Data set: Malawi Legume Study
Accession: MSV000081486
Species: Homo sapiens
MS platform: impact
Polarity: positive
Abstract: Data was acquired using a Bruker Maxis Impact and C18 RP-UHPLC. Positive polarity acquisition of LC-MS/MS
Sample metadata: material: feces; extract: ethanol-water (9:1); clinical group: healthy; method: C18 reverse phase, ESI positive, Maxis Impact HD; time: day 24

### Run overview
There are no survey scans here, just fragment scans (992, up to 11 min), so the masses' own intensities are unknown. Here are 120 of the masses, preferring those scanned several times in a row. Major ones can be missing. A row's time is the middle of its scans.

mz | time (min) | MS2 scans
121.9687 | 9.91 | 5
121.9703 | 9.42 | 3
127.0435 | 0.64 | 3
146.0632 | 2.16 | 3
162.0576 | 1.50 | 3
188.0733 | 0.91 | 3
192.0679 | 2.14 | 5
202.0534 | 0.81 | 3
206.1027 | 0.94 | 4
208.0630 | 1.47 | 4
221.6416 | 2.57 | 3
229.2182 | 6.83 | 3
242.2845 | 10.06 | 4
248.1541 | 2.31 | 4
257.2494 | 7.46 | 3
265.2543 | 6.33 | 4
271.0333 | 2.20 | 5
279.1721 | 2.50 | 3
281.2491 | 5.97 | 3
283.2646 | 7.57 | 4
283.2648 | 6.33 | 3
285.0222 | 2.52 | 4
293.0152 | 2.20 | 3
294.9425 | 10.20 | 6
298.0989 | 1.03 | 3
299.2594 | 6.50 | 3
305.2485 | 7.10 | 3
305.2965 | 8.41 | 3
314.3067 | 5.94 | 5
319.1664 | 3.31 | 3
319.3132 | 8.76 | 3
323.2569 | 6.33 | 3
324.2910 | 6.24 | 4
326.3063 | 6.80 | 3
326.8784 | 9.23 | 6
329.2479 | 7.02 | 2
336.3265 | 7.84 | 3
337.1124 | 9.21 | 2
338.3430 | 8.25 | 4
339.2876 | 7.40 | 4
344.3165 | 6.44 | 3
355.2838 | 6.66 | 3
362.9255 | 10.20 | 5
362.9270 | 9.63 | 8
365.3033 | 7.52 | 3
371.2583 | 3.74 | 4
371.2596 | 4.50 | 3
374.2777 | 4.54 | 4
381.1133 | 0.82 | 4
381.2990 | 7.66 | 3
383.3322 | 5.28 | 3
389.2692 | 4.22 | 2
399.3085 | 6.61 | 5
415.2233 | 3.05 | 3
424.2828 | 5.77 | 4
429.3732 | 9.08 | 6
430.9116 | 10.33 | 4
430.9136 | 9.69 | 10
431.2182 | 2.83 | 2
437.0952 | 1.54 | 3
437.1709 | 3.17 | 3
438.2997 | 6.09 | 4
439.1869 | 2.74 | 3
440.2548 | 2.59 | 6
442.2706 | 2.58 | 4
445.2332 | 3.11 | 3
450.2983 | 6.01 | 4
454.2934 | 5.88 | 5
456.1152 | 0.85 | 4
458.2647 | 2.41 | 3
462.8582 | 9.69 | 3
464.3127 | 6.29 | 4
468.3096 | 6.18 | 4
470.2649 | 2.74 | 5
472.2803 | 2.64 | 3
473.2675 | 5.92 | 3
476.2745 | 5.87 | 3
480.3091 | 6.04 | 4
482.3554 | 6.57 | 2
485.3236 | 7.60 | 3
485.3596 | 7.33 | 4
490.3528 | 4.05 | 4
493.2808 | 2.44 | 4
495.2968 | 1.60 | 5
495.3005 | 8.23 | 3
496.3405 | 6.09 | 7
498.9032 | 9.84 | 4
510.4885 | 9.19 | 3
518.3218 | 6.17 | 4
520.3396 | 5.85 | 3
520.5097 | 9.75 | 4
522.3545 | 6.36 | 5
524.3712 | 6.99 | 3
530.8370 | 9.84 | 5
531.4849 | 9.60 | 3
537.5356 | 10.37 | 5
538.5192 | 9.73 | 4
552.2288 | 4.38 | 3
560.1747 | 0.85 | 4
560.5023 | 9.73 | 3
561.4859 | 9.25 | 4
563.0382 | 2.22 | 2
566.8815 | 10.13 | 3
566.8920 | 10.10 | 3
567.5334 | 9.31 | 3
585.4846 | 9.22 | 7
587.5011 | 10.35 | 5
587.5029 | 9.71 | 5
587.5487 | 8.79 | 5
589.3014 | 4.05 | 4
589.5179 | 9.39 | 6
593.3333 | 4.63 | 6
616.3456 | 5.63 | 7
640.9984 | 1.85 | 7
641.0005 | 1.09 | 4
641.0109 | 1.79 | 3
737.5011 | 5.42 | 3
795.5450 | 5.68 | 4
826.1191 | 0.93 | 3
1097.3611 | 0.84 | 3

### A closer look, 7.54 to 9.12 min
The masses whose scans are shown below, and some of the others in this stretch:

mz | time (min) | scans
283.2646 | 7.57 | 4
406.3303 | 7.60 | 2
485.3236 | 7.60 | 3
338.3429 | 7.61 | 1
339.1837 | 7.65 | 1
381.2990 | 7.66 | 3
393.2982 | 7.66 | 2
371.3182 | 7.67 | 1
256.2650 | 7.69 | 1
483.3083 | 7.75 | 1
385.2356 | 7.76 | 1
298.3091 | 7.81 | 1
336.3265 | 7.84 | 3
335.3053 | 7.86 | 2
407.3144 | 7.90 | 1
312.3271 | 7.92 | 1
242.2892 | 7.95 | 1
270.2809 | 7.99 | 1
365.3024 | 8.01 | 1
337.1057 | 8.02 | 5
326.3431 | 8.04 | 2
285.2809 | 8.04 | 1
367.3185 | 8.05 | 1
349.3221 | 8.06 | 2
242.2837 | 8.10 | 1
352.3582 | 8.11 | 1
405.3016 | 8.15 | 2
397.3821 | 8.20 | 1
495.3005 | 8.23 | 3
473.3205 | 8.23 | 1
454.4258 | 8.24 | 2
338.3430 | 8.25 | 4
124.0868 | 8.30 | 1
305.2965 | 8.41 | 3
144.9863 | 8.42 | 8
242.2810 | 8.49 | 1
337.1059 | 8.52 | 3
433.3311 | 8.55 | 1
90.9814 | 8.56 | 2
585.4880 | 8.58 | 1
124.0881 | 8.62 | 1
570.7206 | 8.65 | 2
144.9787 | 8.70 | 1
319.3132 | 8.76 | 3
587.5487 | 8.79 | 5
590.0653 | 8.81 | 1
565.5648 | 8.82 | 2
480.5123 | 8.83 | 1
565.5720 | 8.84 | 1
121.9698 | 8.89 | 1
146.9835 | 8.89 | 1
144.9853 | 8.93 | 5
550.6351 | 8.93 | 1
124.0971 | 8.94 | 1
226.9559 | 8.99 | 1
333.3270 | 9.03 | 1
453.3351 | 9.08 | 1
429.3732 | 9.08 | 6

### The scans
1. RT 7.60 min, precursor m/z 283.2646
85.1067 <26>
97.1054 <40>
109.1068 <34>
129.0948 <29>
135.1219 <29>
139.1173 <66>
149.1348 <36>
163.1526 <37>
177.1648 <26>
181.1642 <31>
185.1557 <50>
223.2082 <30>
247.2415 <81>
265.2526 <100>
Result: Composition C18H35O2+; not identified further. Much of the strong signal is not assigned to this ion.

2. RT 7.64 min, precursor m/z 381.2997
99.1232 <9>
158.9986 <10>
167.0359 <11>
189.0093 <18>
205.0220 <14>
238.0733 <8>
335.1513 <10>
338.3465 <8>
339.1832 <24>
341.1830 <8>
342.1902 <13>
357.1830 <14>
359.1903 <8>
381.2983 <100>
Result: Best ion formula, uncertain: C23H41O4+. A better scan would help confirm this. Much of the strong signal is not assigned to this ion.

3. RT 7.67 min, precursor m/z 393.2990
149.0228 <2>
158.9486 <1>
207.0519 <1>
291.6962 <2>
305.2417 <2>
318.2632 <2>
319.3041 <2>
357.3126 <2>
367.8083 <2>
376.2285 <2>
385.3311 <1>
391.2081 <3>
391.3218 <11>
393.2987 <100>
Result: Best ion formula, uncertain: C24H41O4+. A better scan would help confirm this.

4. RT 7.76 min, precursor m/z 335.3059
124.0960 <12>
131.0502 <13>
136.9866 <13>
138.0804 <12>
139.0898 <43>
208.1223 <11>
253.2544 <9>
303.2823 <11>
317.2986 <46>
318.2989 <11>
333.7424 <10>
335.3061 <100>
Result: Best ion formula, uncertain: C21H39N2O+. A better scan would help confirm this.

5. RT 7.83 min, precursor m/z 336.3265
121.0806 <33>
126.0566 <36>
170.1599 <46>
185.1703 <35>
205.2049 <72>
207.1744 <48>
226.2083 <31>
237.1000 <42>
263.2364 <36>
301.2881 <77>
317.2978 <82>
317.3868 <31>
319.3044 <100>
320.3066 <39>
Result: Precursor loses H2O + NH3 to 301.2881. Formula: undetermined. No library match.

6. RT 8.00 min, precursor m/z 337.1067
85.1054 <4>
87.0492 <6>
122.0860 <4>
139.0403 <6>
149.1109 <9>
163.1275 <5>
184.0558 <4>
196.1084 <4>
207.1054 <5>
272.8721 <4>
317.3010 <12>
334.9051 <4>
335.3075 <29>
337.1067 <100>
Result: Best ion formula, uncertain: C18H18NaO5+. A better scan would help confirm this.

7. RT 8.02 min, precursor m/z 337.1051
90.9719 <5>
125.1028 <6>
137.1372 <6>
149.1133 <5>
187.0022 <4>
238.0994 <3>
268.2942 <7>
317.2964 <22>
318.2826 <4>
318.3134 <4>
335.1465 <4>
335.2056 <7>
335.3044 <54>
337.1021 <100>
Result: Best ion formula, uncertain: C18H18NaO5+. A better scan would help confirm this.

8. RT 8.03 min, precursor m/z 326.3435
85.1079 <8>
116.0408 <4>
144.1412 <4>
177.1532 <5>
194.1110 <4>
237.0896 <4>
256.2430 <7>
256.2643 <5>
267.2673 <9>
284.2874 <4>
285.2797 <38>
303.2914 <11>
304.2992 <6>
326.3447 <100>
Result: Best ion formula, uncertain: C21H44NO+. A better scan would help confirm this.

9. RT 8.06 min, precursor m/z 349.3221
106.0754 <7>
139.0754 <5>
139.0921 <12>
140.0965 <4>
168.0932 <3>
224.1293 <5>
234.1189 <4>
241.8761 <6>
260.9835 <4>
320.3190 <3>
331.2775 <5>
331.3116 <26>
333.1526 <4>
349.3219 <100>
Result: Best ion formula, uncertain: C22H41N2O+. A better scan would help confirm this.

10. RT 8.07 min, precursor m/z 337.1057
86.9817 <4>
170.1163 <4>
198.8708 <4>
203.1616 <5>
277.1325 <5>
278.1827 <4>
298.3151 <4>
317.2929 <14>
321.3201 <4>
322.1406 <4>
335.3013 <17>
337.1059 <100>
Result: Best ion formula, uncertain: C18H18NaO5+. A better scan would help confirm this.

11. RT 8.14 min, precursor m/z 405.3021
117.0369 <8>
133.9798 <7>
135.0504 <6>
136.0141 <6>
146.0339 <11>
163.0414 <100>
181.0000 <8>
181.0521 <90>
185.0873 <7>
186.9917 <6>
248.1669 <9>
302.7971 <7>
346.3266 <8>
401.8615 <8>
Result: Best ion formula, uncertain: C25H41O4+. A better scan would help confirm this. Much of the strong signal is not assigned to this ion.

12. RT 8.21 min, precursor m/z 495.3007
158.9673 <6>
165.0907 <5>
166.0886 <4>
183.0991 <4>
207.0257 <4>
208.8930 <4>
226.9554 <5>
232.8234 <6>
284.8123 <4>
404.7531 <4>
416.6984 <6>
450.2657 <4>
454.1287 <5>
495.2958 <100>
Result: Composition C29H45NaO3P+; not identified further. This ion alone may not settle the call.

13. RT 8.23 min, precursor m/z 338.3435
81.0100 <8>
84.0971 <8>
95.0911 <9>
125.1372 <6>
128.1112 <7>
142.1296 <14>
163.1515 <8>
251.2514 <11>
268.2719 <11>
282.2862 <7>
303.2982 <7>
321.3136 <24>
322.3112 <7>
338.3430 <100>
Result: Best ion formula, uncertain: C22H44NO+.

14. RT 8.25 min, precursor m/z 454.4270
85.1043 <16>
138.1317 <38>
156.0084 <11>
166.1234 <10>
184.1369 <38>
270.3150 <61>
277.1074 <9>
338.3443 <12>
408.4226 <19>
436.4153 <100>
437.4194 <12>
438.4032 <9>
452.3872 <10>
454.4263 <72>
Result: Composition C28H56NO3+; not identified further. Confidence 0.90.
Assigned peaks:
  454.4263: C28H56NO3+ precursor
  436.4153: C28H54NO2+ loss of H2O
  408.4226: C27H54NO+ loss of CH2O2
  338.3443: C22H44NO+ loss of C6H12O2
  270.3150: C18H40N+ loss of C10H16O3
  166.1234: C10H16NO+

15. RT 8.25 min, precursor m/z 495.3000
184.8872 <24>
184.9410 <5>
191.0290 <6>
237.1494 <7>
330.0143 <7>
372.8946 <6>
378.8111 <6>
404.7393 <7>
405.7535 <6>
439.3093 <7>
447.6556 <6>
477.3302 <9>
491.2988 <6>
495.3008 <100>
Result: Composition C29H45NaO3P+; not identified further. This ion alone may not settle the call.

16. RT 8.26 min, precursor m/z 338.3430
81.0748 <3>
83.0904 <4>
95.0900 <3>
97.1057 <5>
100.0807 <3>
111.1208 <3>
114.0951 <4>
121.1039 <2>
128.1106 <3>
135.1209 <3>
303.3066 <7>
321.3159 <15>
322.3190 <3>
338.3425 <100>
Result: Composition C22H44NO+; not identified further. A better scan would help confirm this.

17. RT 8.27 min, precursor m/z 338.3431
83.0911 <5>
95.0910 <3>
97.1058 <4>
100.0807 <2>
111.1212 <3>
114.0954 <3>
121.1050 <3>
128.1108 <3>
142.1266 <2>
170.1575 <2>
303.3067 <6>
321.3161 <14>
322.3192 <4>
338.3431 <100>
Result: Composition C22H44NO+; not identified further. A better scan would help confirm this.

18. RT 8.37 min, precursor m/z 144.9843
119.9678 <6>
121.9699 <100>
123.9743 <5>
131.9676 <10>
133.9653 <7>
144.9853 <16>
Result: Best ion formula, uncertain: C5H2N2NaS+. A better scan would help confirm this. Much of the strong signal is not assigned to this ion.

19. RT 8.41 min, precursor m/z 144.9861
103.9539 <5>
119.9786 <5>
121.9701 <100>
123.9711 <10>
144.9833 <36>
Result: Best ion formula, uncertain: C5H2N2NaS+. Much of the strong signal is not assigned to this ion.

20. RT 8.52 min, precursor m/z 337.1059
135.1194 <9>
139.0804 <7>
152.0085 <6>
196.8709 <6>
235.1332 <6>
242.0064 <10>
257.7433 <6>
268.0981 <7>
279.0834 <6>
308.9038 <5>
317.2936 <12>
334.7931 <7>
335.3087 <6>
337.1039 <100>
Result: Best ion formula, uncertain: C18H18NaO5+. A better scan would help confirm this.

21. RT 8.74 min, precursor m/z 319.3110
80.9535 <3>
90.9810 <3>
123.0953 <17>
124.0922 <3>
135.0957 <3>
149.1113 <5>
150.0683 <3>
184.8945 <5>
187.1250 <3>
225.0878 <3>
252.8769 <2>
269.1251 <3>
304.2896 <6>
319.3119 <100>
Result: Best ion formula, uncertain: C21H39N2+. A better scan would help confirm this.

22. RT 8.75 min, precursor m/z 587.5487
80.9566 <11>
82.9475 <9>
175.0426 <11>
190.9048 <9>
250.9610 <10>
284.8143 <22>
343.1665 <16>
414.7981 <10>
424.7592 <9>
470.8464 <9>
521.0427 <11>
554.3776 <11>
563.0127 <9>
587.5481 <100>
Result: Best ion formula, uncertain: C36H72N2NaO2+. This ion alone may not settle the call.

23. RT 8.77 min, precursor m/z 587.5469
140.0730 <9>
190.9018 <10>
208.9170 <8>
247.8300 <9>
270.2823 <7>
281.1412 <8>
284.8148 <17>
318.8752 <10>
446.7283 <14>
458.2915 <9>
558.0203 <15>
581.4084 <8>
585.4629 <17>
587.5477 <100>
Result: Best ion formula, uncertain: C36H72N2NaO2+. This ion alone may not settle the call.

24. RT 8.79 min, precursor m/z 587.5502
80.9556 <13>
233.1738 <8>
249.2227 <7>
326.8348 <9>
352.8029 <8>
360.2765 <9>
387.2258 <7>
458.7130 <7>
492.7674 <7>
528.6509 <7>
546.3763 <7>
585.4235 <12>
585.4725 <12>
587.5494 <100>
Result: Best ion formula, uncertain: C36H72N2NaO2+. This ion alone may not settle the call.

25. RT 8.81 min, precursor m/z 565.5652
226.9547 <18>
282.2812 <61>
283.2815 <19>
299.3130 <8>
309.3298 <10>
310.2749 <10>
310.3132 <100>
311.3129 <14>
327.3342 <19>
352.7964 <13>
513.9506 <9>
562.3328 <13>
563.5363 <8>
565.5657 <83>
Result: Best ion formula, uncertain: C36H73N2O2+.

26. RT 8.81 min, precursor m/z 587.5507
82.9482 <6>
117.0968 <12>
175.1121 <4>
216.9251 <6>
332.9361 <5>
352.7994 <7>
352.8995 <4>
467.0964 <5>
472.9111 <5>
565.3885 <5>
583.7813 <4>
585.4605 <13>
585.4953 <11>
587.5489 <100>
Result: Best ion formula, uncertain: C36H72N2NaO2+. This ion alone may not settle the call.

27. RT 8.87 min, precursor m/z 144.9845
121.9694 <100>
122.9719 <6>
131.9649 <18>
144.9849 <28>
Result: Best ion formula, uncertain: C5H2N2NaS+. A better scan would help confirm this. Much of the strong signal is not assigned to this ion.

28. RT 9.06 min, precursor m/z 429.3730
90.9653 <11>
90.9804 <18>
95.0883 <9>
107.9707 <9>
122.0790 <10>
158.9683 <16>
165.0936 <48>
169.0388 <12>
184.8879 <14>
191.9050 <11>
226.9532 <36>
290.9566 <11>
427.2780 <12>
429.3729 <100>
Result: Composition C29H49O2+; not identified further. A better scan would help confirm this. Much of the strong signal is not assigned to this ion.

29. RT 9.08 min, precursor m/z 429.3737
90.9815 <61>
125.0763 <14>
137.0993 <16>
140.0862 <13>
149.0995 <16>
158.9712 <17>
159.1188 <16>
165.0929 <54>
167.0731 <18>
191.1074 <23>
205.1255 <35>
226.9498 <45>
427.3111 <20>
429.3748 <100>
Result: Best ion formula, uncertain: C29H49O2+. Much of the strong signal is not assigned to this ion.

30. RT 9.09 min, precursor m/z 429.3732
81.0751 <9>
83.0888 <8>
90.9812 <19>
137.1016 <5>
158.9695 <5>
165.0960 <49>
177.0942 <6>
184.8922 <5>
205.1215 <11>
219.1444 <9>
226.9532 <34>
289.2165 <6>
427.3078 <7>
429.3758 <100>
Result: Best ion formula, uncertain: C29H49O2+.

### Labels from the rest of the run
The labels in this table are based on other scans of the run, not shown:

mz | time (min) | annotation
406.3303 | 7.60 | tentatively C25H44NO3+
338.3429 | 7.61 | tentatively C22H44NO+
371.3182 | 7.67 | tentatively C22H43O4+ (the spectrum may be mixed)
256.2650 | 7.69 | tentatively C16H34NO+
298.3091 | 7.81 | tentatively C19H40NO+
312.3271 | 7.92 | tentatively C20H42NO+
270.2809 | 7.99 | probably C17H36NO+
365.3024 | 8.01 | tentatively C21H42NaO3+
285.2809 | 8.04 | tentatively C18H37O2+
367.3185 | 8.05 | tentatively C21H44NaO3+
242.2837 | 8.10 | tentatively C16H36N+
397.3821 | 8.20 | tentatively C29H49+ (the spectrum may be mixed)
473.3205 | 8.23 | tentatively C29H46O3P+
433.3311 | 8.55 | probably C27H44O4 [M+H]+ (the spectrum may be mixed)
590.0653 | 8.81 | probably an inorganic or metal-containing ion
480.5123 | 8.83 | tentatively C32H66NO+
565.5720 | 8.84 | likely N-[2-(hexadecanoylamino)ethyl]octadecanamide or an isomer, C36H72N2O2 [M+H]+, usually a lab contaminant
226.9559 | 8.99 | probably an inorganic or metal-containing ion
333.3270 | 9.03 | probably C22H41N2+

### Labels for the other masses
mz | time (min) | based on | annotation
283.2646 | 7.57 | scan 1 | probably C18H35O2+ (the spectrum may be mixed)
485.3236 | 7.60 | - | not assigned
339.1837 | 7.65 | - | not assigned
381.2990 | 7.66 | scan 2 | tentatively C23H41O4+ (the spectrum may be mixed)
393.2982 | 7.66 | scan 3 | tentatively C24H41O4+
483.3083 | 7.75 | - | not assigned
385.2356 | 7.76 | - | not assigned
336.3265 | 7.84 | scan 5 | not assigned
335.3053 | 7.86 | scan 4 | tentatively C21H39N2O+
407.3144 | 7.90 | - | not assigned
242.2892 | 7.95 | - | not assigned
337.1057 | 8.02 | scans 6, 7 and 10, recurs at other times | tentatively C18H18NaO5+ (perhaps background, or a peak's tail)
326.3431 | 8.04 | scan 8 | tentatively C21H44NO+
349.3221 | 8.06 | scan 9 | tentatively C22H41N2O+
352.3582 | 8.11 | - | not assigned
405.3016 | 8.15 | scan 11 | tentatively C25H41O4+ (the spectrum may be mixed)
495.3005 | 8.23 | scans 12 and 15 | probably C29H45NaO3P+
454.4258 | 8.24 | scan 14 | C28H56NO3+
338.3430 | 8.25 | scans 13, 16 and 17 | tentatively C22H44NO+
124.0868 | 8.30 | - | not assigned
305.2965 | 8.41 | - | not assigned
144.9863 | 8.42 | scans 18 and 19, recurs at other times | tentatively C5H2N2NaS+ (the spectrum may be mixed) (perhaps background, or a peak's tail)
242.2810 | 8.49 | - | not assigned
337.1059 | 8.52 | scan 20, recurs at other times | tentatively C18H18NaO5+ (perhaps background, or a peak's tail)
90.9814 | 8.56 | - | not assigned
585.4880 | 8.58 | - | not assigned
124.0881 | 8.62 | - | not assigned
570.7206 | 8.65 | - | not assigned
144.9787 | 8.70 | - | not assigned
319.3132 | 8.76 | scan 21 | tentatively C21H39N2+
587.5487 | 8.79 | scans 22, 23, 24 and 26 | tentatively C36H72N2NaO2+
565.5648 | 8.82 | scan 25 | tentatively C36H73N2O2+
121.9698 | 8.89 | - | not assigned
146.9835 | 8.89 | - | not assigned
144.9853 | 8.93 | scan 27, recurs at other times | tentatively C5H2N2NaS+ (the spectrum may be mixed) (perhaps background, or a peak's tail)
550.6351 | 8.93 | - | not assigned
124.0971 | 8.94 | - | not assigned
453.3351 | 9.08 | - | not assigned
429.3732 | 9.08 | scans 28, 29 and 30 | probably C29H49O2+ (the spectrum may be mixed)